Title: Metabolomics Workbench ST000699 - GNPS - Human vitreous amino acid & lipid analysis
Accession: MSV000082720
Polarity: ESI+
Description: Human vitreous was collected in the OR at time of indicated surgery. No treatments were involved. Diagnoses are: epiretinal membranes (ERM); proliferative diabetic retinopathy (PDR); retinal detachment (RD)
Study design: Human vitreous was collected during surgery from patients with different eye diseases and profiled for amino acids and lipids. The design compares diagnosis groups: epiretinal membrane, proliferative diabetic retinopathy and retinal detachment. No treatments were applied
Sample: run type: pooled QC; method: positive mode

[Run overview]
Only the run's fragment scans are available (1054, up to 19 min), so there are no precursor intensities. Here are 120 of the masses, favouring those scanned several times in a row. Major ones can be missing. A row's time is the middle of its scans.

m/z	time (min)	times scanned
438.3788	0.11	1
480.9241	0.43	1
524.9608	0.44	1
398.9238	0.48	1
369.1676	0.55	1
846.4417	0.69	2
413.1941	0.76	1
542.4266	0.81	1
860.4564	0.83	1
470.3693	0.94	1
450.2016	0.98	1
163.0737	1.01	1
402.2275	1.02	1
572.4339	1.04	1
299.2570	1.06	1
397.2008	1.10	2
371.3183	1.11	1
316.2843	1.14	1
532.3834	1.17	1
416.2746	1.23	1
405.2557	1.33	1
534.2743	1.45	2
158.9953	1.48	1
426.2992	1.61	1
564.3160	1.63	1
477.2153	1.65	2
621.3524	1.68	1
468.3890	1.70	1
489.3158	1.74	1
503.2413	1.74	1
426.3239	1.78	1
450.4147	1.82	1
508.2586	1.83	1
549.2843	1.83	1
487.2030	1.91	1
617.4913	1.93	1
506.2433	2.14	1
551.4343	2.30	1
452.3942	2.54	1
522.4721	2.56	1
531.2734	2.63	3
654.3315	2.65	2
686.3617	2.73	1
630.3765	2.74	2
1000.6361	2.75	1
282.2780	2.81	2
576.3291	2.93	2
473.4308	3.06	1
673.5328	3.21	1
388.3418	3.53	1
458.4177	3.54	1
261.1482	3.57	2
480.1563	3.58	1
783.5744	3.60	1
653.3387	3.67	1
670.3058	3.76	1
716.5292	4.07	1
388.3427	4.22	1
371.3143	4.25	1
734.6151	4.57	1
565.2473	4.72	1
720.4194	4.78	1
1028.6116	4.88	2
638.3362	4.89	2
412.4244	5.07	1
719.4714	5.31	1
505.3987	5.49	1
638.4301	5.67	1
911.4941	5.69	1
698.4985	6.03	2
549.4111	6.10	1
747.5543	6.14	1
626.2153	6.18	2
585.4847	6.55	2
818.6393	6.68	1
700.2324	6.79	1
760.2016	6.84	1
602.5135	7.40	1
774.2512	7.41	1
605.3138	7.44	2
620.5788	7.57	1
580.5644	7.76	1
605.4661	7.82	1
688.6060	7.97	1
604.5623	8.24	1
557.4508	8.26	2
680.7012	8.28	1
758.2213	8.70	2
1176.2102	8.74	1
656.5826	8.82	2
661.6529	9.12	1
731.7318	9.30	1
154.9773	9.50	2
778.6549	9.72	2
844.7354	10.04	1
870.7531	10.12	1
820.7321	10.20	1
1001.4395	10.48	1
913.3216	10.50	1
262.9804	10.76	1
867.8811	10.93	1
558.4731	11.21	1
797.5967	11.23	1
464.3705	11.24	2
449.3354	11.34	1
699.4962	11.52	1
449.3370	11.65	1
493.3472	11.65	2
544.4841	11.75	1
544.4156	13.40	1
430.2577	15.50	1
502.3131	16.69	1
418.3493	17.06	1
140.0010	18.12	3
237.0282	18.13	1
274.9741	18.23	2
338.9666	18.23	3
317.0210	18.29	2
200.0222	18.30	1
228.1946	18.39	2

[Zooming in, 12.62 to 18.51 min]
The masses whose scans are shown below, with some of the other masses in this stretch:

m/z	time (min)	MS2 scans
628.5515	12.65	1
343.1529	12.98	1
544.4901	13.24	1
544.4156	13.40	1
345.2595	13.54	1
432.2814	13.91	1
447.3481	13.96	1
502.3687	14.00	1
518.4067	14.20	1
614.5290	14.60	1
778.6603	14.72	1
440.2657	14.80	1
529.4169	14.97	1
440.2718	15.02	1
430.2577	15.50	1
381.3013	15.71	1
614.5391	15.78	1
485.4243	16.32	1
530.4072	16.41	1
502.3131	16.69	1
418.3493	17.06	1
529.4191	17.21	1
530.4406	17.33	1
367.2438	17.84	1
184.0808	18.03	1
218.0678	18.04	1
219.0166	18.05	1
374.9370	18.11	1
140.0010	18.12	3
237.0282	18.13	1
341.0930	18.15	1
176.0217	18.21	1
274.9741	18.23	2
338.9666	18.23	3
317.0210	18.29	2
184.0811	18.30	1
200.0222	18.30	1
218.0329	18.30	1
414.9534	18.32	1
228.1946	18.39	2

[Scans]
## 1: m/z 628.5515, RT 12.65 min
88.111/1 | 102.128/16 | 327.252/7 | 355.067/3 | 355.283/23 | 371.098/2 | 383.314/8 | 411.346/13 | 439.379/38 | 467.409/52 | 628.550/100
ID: Ion formula C37H74NO6+; adduct and structure open. Confidence 1.00. Likely class: Glycerolipids.
Assigned peaks:
  628.550 C37H74NO6+ precursor
  467.409 C29H55O4+ loss of C8H19NO2
  439.379 C27H51O4+ loss of C10H23NO2
  411.346 C25H47O4+
  383.314 C23H43O4+
  355.283 C21H39O4+
  327.252 C19H35O4+

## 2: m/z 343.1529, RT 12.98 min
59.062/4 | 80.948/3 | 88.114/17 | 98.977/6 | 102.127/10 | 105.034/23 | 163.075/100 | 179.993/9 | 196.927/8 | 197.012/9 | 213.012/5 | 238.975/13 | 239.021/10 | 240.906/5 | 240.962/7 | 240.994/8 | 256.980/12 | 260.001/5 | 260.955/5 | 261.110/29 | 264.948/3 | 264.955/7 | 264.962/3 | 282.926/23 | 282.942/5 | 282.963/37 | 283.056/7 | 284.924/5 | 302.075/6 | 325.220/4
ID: [M+H]+ of C20H22O5; probably Di(propylene glycol) dibenzoate, CC(COCC(C)OC(=O)c1ccccc1)OC(=O)c1ccccc1 or a near isomer.

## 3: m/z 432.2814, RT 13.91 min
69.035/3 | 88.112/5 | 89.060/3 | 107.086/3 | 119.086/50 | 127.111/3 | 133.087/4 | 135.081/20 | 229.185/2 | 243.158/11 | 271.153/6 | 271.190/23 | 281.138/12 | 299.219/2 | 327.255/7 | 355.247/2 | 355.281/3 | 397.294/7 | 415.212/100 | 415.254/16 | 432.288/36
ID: Mass differences fit NH3 to 415.254. Small ions: 119.086 C9H11+, 88.112 C5H14N+.

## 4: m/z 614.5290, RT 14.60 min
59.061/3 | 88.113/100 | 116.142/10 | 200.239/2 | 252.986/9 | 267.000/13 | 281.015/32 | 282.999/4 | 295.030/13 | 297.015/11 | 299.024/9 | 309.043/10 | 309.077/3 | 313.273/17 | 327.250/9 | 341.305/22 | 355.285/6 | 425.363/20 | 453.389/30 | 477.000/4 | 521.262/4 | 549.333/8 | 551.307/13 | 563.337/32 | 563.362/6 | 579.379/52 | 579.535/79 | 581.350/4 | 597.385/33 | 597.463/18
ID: Best ion formula, uncertain: C36H72NO6+.

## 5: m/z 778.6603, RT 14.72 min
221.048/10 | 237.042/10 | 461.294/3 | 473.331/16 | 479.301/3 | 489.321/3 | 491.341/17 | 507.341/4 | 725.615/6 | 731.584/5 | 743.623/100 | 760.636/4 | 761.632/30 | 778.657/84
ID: Mass differences fit NH3 to 761.632, H2O + NH3 to 743.623.

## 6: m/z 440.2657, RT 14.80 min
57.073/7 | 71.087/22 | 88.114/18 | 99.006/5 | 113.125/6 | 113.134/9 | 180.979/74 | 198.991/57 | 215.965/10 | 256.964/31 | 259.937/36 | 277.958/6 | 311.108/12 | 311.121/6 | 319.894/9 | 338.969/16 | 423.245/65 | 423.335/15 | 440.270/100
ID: Tentatively Docusate, CCCCC(CC)COC(=O)CC(C(=O)OCC(CC)CCCC)S(=O)(=O)O or a related isomer (C20H38O7S, [M+NH4]+). Confidence 0.59. Likely class: Fatty Acyls.
Assigned peaks:
  440.270 C20H42NO7S+ precursor
  423.245 C20H39O7S+ loss of NH3
  198.991 C4H7O7S+
  180.979 C4H5O6S+
  113.134 C8H17+
  71.087 C5H11+
Ranked candidates for C20H38O7S [M+NH4]+:
  Docusate, CCCCC(CC)COC(=O)CC(C(=O)OCC(CC)CCCC)S(=O)(=O)O, p=14%
  1,4-dioctoxy-1,4-dioxobutane-2-sulfonic acid, CCCCCCCCOC(=O)CC(C(=O)OCCCCCCCC)S(=O)(=O)O, p=12%
  1,4-di(octan-3-yloxy)-1,4-dioxobutane-2-sulfonic acid, CCCCCC(CC)OC(=O)CC(C(=O)OC(CC)CCCCC)S(=O)(=O)O, p=6%
  1,4-bis(2-methylheptoxy)-1,4-dioxobutane-2-sulfonic acid, CCCCCC(C)COC(=O)CC(C(=O)OCC(C)CCCCC)S(=O)(=O)O, p=5%
  1,4-di(octan-2-yloxy)-1,4-dioxobutane-2-sulfonic acid, CCCCCCC(C)OC(=O)CC(C(=O)OC(C)CCCCCC)S(=O)(=O)O, p=3%
  other, p=60%

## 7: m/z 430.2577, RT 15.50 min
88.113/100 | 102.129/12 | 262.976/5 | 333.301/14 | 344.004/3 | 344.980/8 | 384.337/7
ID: Small ions: 102.129 C6H16N+, 88.113 C5H14N+.

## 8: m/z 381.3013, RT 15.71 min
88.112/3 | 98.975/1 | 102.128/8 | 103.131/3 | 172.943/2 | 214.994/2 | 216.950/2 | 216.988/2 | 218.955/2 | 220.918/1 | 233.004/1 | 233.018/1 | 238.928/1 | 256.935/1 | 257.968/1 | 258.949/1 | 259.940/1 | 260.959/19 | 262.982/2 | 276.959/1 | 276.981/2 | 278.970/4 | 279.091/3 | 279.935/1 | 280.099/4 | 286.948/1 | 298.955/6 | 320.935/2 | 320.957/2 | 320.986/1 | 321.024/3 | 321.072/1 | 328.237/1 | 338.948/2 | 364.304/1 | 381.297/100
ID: Small ions: 102.128 C6H16N+, 88.112 C5H14N+.

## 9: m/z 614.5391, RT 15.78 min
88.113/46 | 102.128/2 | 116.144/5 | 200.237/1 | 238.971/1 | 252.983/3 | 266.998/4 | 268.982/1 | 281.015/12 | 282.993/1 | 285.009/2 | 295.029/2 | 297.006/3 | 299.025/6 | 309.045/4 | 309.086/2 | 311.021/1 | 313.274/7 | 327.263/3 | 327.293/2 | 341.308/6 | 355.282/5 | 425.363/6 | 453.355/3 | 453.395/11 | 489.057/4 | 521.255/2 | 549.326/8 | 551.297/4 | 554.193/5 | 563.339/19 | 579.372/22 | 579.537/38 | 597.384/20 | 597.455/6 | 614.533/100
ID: Small ions: 116.144 C7H18N+, 88.113 C5H14N+.

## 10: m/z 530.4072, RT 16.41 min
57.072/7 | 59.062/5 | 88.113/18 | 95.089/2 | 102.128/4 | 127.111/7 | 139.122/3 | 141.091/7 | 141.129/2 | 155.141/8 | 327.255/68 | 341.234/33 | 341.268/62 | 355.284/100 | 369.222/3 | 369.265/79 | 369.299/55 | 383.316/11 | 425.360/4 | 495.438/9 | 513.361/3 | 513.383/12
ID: Likely formula C29H52O7 ([M+NH4]+, ion C29H56NO7+). Confidence 0.74.
Assigned peaks:
  513.383 C29H53O7+ loss of NH3
  425.360 C26H49O4+ loss of C3H7NO3
  383.316 C23H43O4+ loss of C6H13NO3
  369.299 C22H41O4+ loss of C7H15NO3
  369.265 C21H37O5+ loss of C8H19NO2
  355.284 C21H39O4+ loss of C8H17NO3
  341.268 C20H37O4+ loss of C9H19NO3
  341.234 C19H33O5+ loss of C10H23NO2
  327.255 C19H35O4+
  141.091 C8H13O2+
  127.111 C8H15O+

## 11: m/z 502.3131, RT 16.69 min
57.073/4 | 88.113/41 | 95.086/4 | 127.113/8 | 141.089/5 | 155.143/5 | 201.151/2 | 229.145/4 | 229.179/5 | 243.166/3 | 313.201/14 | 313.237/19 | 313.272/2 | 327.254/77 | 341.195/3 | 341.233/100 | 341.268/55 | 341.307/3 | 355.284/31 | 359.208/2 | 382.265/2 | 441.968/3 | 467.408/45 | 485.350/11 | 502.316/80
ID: Candidate ion formulas, none certain: C29H44NO6+ 0.14. Small ions: 127.113 C8H15O+, 88.113 C5H14N+.

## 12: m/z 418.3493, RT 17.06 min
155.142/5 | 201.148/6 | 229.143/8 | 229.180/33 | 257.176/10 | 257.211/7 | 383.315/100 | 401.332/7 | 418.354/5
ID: Candidate ion formulas, none certain: C23H48NO5+ 0.21. Mass differences fit H2O + NH3 to 383.315.

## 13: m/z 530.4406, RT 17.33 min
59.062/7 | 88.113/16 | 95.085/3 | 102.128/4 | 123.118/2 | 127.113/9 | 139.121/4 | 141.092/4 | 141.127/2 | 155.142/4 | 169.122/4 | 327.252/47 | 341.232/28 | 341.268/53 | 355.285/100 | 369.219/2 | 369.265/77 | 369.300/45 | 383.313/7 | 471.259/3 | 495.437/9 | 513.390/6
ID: Best ion formula, uncertain: C30H60NO6+.
Assigned peaks:
  369.300 C22H41O4+ loss of C8H19NO2
  355.285 C21H39O4+ loss of C9H21NO2
  341.268 C20H37O4+ loss of C10H23NO2
  327.252 C19H35O4+
  127.113 C8H15O+

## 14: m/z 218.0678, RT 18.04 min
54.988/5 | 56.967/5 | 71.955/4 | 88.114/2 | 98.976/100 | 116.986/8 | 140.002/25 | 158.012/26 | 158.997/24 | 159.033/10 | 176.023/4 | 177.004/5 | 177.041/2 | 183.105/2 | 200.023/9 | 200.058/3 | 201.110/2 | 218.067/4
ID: Likely calcium adduct ion: CaC7H16NO4+. Confidence 0.62.

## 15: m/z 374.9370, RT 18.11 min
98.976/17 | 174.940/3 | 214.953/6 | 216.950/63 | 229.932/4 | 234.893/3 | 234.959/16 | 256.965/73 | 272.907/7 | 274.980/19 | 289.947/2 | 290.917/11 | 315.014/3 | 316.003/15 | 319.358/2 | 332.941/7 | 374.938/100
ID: Likely inorganic or metal-containing ion. Confidence 0.80.

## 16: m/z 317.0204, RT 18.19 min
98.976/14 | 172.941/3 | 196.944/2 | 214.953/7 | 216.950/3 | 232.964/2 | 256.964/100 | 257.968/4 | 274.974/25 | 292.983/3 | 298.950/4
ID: Likely inorganic or metal-containing ion. Confidence 0.80.

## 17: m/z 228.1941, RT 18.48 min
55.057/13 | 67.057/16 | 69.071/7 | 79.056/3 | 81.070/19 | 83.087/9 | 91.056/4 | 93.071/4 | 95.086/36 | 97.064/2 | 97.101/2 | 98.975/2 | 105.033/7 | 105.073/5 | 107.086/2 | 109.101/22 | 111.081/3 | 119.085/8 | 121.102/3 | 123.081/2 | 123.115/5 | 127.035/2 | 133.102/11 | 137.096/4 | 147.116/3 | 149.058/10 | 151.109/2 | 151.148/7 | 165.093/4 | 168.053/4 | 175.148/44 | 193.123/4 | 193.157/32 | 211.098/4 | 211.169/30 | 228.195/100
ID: Ion formula C13H26NO2+; adduct and structure open. Confidence 1.00. Likely class: Fatty Acyls.
Assigned peaks:
  228.195 C13H26NO2+ precursor
  211.169 C13H23O2+ loss of NH3
  175.148 C13H19+ loss of 2 H2O + NH3
  151.148 C11H19+ loss of C2H7NO2
  147.116 C11H15+
  133.102 C10H13+
  123.081 C8H11O+
  121.102 C9H13+
  119.085 C9H11+
  111.081 C7H11O+ loss of C6H15NO
  109.101 C8H13+ loss of C5H13NO2
  107.086 C8H11+
  97.101 C7H13+ loss of C6H13NO2
  97.064 C6H9O+ loss of C7H17NO
  95.086 C7H11+ loss of C6H15NO2
  93.071 C7H9+
  83.087 C6H11+ loss of C7H15NO2
  81.070 C6H9+ loss of C7H17NO2
  69.071 C5H9+ loss of C8H17NO2

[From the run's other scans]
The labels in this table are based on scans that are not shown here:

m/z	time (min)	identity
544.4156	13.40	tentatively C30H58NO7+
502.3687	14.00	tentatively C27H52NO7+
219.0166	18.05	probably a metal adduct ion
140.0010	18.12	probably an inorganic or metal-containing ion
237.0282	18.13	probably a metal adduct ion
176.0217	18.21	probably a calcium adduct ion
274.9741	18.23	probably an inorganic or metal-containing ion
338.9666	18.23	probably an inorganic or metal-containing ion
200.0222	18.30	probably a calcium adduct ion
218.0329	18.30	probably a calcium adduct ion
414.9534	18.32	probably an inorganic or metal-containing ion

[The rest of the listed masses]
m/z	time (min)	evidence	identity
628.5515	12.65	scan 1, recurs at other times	C37H74NO6+ (perhaps background, or a peak's tail)
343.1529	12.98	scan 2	likely Di(propylene glycol) dibenzoate or an isomer, C20H22O5 [M+H]+, usually a lab contaminant
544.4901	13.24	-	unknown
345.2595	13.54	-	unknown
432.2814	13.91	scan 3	unknown
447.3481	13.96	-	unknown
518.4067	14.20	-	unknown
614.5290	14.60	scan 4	tentatively C36H72NO6+
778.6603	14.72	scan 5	unknown
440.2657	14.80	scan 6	tentatively Docusate or an isomer, C20H38O7S [M+NH4]+, usually a lab contaminant
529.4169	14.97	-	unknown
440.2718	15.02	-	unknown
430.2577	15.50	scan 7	unknown
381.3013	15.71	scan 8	unknown
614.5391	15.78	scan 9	unknown
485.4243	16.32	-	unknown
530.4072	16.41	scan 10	probably C29H52O7 [M+NH4]+
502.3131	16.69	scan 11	unknown
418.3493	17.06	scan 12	unknown
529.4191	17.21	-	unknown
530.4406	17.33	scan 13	tentatively C30H60NO6+
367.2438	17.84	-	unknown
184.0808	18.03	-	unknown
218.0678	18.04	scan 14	probably a calcium adduct ion
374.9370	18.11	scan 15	probably an inorganic or metal-containing ion
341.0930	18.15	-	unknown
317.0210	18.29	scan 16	probably an inorganic or metal-containing ion
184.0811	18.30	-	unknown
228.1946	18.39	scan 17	C13H26NO2+